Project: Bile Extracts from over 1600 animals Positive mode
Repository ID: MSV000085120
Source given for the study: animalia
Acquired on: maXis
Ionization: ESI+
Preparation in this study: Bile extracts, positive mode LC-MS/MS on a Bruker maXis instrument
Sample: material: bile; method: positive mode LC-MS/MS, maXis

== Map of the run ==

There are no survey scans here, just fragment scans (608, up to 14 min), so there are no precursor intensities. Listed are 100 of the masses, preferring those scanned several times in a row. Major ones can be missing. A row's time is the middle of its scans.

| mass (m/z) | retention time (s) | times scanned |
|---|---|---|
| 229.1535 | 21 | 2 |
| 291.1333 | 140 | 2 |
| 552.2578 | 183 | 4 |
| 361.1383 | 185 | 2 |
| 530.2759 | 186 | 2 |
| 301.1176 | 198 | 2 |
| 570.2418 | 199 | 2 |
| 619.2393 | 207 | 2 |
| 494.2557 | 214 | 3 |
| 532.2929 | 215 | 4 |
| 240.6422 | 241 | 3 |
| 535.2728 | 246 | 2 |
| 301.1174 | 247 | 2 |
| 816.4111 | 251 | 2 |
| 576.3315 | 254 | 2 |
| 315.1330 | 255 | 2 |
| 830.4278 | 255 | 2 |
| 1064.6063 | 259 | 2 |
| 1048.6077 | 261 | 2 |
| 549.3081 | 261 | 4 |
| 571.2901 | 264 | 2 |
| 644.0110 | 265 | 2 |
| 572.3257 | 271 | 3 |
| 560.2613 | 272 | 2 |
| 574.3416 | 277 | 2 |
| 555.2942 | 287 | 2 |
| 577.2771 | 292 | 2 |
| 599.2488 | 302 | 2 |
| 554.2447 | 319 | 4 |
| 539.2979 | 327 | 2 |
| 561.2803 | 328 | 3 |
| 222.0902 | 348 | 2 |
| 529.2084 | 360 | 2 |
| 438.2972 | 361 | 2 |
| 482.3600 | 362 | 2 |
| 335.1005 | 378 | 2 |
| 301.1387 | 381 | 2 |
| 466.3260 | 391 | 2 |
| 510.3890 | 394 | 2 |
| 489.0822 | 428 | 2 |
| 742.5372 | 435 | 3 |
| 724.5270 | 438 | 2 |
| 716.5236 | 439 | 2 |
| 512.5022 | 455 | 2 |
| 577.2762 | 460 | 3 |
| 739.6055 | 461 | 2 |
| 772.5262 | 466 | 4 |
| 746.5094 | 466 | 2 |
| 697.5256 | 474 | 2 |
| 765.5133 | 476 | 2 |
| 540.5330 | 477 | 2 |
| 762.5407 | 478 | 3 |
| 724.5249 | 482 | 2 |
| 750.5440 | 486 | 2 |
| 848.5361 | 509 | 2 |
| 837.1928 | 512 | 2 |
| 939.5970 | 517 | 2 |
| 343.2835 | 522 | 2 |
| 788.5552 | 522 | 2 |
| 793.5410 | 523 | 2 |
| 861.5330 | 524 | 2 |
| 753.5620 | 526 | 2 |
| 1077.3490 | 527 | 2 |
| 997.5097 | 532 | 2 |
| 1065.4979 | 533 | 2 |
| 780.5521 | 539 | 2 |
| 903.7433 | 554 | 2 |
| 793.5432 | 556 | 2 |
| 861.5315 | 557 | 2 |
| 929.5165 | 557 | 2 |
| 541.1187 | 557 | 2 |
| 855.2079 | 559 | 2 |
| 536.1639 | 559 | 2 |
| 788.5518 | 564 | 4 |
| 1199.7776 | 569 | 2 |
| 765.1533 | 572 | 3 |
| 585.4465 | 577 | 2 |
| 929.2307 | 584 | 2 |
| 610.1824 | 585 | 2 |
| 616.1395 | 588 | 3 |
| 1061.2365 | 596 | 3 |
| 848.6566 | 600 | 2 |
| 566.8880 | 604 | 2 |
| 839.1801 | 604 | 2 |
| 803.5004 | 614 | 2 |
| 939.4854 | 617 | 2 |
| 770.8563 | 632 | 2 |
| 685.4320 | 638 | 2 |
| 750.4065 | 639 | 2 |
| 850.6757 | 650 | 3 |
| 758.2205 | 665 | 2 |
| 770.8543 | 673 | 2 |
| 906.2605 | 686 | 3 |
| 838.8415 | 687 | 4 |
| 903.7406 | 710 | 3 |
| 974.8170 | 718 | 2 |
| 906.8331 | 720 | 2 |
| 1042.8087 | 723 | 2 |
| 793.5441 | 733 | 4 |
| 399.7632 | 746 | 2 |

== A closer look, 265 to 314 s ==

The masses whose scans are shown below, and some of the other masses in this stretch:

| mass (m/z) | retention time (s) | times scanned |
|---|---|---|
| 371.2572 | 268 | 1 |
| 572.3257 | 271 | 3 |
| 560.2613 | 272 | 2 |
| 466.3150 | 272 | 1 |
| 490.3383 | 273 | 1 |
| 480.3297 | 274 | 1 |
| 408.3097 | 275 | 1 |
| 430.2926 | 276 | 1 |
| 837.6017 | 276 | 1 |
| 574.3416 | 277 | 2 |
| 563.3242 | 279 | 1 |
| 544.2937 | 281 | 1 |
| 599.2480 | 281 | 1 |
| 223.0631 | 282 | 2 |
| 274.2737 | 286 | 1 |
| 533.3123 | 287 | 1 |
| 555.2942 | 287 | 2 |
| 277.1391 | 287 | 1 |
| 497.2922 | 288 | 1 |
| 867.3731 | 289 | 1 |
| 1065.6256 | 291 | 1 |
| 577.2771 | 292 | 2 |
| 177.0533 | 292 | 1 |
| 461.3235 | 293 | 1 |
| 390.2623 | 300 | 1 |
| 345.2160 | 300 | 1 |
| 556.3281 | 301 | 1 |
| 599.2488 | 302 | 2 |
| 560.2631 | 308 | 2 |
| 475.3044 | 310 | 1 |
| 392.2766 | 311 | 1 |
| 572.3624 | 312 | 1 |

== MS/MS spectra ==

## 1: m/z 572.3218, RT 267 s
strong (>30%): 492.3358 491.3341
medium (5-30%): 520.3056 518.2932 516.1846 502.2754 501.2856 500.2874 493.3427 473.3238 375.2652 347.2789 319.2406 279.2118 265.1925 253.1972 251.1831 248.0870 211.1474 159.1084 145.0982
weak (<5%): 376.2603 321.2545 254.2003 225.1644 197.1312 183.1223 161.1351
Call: Best ion formula, uncertain: C29H50NO8S+. This scan alone may not settle the call. Confidence 0.69.
Fragment ions:
- m/z 161.1351 C9H21S+
- m/z 197.1312 C15H17+
- m/z 211.1474 C16H19+
- m/z 253.1972 C16H29S+
- m/z 265.1925 C20H25+
- m/z 279.2118 C18H31S+
- m/z 347.2789 C19H39O5+
- m/z 375.2652 C27H35O+
- m/z 376.2603 C26H34NO+
- m/z 473.3238 C29H45O5+
- m/z 491.3341 C29H47O6+ loss of H3NO2S
- m/z 501.2856 C26H45O7S+ loss of C3H5NO
- m/z 518.2932 C29H44NO5S+ loss of 3 H2O

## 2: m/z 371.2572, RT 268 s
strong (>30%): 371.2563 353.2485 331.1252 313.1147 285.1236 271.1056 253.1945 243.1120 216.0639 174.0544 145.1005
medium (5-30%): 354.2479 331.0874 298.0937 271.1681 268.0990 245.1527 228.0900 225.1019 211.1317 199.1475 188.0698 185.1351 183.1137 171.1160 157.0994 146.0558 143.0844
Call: Best ion formula, uncertain: C24H35O3+. Much of the strong signal is not assigned to this ion.

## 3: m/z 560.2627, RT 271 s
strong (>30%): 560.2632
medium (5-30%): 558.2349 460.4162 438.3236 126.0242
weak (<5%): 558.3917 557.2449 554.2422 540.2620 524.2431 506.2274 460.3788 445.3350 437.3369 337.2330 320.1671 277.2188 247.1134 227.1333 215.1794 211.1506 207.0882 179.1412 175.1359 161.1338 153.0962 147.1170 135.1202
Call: Neutral losses: 2 H2O to 524.2431. Small ions: 147.1170 C11H15+. Formula: undetermined. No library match.

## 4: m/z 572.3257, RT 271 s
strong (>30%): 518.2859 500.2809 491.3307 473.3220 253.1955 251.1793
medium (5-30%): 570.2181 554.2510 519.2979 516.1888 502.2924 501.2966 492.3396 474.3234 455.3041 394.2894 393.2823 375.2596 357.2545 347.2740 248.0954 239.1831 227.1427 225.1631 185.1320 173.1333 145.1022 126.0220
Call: Best ion formula, uncertain: C29H50NO8S+. Confidence 0.67.
Fragment ions:
- m/z 126.0220 C2H8NO3S+
- m/z 185.1320 C14H17+
- m/z 225.1631 C17H21+
- m/z 227.1427 C16H19O+
- m/z 239.1831 C15H27S+
- m/z 248.0954 C10H18NO4S+
- m/z 251.1793 C19H23+
- m/z 253.1955 C19H25+
- m/z 347.2740 C23H39S+
- m/z 357.2545 C27H33+
- m/z 473.3220 C29H45O5+
- m/z 492.3396 C29H48O6+•
- m/z 500.2809 C29H42NO4S+
- m/z 502.2924 C26H46O7S+•
- m/z 518.2859 C26H46O8S+•
- m/z 519.2979 C26H47O8S+ loss of C3H3N

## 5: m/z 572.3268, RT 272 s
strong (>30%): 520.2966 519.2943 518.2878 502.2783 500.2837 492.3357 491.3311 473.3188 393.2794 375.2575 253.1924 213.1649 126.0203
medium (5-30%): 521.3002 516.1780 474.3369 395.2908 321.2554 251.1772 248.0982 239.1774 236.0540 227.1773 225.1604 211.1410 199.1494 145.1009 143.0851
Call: Best ion formula, uncertain: C29H50NO8S+. This scan alone may not settle the call. Confidence 0.59.
Fragment ions:
- m/z 126.0203 C2H8NO3S+
- m/z 143.0851 C11H11+
- m/z 145.1009 C11H13+
- m/z 199.1494 C12H23S+
- m/z 213.1649 C13H25S+
- m/z 227.1773 C17H23+
- m/z 236.0540 C11H10NO5+
- m/z 239.1774 C18H23+
- m/z 251.1772 C19H23+
- m/z 253.1924 C19H25+
- m/z 395.2908 C27H39O2+
- m/z 491.3311 C29H47O6+ loss of H3NO2S
- m/z 500.2837 C29H42NO4S+
- m/z 502.2783 C25H44NO7S+ loss of C4H6O
- m/z 519.2943 C26H47O8S+ loss of C3H3N

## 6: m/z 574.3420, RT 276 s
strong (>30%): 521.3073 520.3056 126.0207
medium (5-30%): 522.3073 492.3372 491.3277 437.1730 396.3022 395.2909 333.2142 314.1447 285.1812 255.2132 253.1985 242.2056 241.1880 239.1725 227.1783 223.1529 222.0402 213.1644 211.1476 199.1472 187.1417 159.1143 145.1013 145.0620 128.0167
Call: C29H52NO8S+; most likely C29H51NO8S as [M+H]+. No structure assigned. Confidence 0.78.
Fragment ions:
- m/z 126.0207 C2H8NO3S+
- m/z 128.0167 C5H6NOS+
- m/z 145.1013 C11H13+
- m/z 199.1472 C15H19+
- m/z 211.1476 C16H19+
- m/z 223.1529 C10H23O5+
- m/z 227.1783 C17H23+
- m/z 253.1985 C16H29S+
- m/z 255.2132 C16H31S+
- m/z 395.2909 C27H39O2+
- m/z 520.3056 C29H46NO5S+ loss of 3 H2O

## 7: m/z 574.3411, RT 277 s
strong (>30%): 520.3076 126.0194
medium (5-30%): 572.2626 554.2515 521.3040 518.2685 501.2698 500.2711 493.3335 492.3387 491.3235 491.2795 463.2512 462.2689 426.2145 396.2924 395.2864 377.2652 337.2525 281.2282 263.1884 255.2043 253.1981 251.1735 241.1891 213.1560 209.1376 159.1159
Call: Best ion formula, uncertain: C29H52NO8S+. Confidence 0.54.
Fragment ions:
- m/z 159.1159 C12H15+
- m/z 209.1376 C9H21O5+
- m/z 253.1981 C16H29S+
- m/z 281.2282 C18H33S+
- m/z 337.2525 C21H37OS+
- m/z 377.2652 C23H37O4+ loss of C6H15NO4S
- m/z 426.2145 C18H36NO8S+ loss of C11H16
- m/z 463.2512 C26H39O5S+
- m/z 491.2795 C28H43O5S+
- m/z 501.2698 C25H43NO7S+•
- m/z 520.3076 C29H46NO5S+ loss of 3 H2O

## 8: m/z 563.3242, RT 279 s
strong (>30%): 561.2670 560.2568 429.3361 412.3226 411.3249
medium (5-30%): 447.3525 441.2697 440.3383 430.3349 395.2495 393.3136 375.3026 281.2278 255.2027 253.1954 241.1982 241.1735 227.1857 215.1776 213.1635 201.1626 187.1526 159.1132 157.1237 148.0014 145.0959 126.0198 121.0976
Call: Best ion formula, uncertain: C28H51O9S+. This scan alone may not settle the call.

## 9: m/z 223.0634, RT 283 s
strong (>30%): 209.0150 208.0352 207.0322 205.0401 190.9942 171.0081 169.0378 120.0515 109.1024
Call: Likely metal adduct ion. Confidence 0.67.

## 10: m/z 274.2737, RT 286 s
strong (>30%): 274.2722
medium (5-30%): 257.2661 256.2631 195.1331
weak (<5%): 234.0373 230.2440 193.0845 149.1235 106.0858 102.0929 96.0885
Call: Composition C16H36NO2+; not identified further. This scan alone may not settle the call.

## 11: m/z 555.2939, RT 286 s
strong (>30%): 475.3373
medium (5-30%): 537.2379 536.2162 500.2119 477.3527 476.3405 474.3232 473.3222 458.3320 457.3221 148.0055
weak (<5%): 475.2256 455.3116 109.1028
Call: Tentatively CC(CCCC(C)(O)COS(=O)(=O)O)C1CCC2C3C(O)CC4CC(O)CCC4(C)C3CC(O)C12C or a related isomer (C27H48O8S, [M+Na]+). Confidence 0.69.
Fragment ions:
- m/z 473.3222 C27H46NaO5+ loss of H2O3S
- m/z 475.3373 C27H48NaO5+ loss of SO3

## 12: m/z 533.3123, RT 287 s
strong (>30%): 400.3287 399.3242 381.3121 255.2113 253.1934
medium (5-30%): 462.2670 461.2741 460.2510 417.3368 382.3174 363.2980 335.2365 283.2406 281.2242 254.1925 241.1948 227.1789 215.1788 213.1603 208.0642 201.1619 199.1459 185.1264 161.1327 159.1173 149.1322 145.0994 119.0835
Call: Elutes with scan 11, and the two masses fit one molecule, C27H48O8S, as [M+Na]+ there and [M+H]+ here. That would make the ion C27H49O8S+.

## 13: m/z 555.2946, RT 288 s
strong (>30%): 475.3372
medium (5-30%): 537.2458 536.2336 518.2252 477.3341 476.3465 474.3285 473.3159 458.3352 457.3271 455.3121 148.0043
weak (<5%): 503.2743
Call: Tentatively CC(CCCC(C)(O)COS(=O)(=O)O)C1CCC2C3C(O)CC4CC(O)CCC4(C)C3CC(O)C12C or a related isomer (C27H48O8S, [M+Na]+). Confidence 0.68.
Fragment ions:
- m/z 457.3271 C27H46NaO4+ loss of H2O4S
- m/z 475.3372 C27H48NaO5+ loss of SO3

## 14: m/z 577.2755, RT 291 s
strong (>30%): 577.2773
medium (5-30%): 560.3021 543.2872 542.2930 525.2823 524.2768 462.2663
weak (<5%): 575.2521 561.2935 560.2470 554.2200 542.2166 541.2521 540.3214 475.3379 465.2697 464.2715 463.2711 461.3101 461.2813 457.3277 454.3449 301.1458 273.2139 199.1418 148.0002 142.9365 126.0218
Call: Appears at about the same time as scan 11, and the two masses fit one molecule, C27H48O8S, as [M+Na]+ there and [M+2Na-H]+ here. Going by this scan only: Neutral losses: NH3 to 560.2470, H2S to 543.2872, 2 H2O to 541.2521. Formula: undetermined. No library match.

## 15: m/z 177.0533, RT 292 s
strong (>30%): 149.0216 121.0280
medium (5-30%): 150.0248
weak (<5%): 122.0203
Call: [M+H-H2O]+ of C10H10O4; best candidate, uncertain: Monoethyl phthalate, CCOC(=O)c1ccccc1C(=O)O. Confidence 0.60.
Structure candidates for C10H10O4 [M+H-H2O]+, most likely first:
- Monoethyl phthalate, CCOC(=O)c1ccccc1C(=O)O 60%
- not listed 40%
Fragment ions:
- m/z 121.0280 C7H5O2+ loss of C3H4O
- m/z 149.0216 C8H5O3+ loss of C2H4

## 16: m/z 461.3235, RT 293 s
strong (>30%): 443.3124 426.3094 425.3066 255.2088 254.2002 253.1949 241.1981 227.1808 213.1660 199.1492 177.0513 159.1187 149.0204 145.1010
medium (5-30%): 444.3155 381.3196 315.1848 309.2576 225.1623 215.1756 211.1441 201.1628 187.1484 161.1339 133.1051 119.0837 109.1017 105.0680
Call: Composition C28H45O5+; not identified further.

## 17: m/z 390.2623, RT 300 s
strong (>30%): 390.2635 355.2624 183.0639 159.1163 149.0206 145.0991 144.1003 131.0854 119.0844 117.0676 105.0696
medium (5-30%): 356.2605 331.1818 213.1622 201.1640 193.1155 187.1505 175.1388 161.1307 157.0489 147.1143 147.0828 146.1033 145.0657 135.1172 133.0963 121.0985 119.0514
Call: Composition C23H36NO4+; not identified further.

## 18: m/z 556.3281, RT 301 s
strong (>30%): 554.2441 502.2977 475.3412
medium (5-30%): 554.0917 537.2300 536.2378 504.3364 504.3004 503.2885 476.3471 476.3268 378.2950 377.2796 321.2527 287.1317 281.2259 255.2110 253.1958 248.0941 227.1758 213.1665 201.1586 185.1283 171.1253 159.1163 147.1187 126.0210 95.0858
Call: Best ion formula, uncertain: C29H50NO7S+. Confidence 0.79.
Fragment ions:
- m/z 95.0858 C7H11+
- m/z 126.0210 C2H8NO3S+
- m/z 147.1187 C8H19S+
- m/z 159.1163 C12H15+
- m/z 213.1665 C13H25S+
- m/z 248.0941 C10H18NO4S+
- m/z 253.1958 C16H29S+
- m/z 255.2110 C19H27+
- m/z 281.2259 C21H29+
- m/z 377.2796 C27H37O+
- m/z 475.3412 C29H47O5+ loss of H3NO2S
- m/z 502.2977 C29H44NO4S+ loss of 3 H2O

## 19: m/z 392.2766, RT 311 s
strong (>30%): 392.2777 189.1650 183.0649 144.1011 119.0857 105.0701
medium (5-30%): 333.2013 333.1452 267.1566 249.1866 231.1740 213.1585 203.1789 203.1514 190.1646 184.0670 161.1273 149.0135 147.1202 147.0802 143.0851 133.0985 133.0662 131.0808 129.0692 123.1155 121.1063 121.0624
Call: Neutral losses: C3H9N to 333.2013. Small ions: 143.0851 C11H11+, 131.0808 C5H11N2O2+, 129.0692 C10H9+, 123.1155 C9H15+, 119.0857 C9H11+, 105.0701 C8H9+. Formula: undetermined. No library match.

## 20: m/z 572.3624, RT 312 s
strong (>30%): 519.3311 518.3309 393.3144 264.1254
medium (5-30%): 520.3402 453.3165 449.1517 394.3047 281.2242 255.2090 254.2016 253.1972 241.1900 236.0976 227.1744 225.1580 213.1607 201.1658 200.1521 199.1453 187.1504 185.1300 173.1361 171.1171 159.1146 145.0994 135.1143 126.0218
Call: Composition C30H54NO7S+; not identified further. This scan alone may not settle the call.

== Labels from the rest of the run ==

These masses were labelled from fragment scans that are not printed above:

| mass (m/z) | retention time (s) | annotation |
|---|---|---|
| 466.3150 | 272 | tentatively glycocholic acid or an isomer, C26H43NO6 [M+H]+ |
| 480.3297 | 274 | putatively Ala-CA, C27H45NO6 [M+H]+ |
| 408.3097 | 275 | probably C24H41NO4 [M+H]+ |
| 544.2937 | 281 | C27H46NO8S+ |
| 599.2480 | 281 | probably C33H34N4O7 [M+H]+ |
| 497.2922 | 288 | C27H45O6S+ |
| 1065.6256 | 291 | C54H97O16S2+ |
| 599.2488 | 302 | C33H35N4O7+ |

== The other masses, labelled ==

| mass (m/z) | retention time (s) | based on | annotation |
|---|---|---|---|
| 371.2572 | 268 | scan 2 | tentatively C24H35O3+ (the spectrum may be mixed) |
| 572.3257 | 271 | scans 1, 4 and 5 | tentatively C29H50NO8S+ |
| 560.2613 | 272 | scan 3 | unknown |
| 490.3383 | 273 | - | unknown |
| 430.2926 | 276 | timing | probably [M+H-2H2O]+ of the molecule that gives 466.3150 (tentatively glycocholic acid or an isomer) |
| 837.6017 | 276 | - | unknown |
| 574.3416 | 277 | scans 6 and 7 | probably C29H51NO8S [M+H]+ |
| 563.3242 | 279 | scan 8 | tentatively C28H51O9S+ |
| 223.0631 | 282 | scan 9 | probably a metal adduct ion |
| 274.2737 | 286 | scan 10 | probably C16H36NO2+ |
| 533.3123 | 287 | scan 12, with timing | probably [M+H]+ of the molecule that gives 555.2942 (C27H48O8S) |
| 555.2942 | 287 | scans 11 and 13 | tentatively CC(CCCC(C)(O)COS(=O)(=O)O)C1CCC2C3C(O)CC4CC(O)CCC4(C)C3CC(O)C12C or an isomer, C27H48O8S [M+Na]+ |
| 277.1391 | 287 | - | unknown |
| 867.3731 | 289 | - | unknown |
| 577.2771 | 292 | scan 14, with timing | probably [M+2Na-H]+ of the molecule that gives 555.2942 (C27H48O8S) |
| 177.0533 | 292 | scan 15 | tentatively Monoethyl phthalate, C10H10O4 [M+H-H2O]+, usually a lab contaminant |
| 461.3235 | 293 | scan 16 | probably C28H45O5+ |
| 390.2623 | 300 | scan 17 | probably C23H36NO4+ |
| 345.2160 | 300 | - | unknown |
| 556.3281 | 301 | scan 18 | tentatively C29H50NO7S+ |
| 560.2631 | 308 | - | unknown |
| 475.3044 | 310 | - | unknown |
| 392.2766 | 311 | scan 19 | unknown |
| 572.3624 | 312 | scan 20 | probably C30H54NO7S+ |

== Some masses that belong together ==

- At 272 s, 2 masses probably come from one molecule, tentatively glycocholic acid or an isomer (C26H43NO6): 466.3150 [M+H]+ and 430.2926 [M+H-2H2O]+.
- At 287 s, 3 masses probably come from one molecule, tentatively CC(CCCC(C)(O)COS(=O)(=O)O)C1CCC2C3C(O)CC4CC(O)CCC4(C)C3CC(O)C12C or an isomer (C27H48O8S): 555.2942 [M+Na]+, 533.3123 [M+H]+ and 577.2771 [M+2Na-H]+.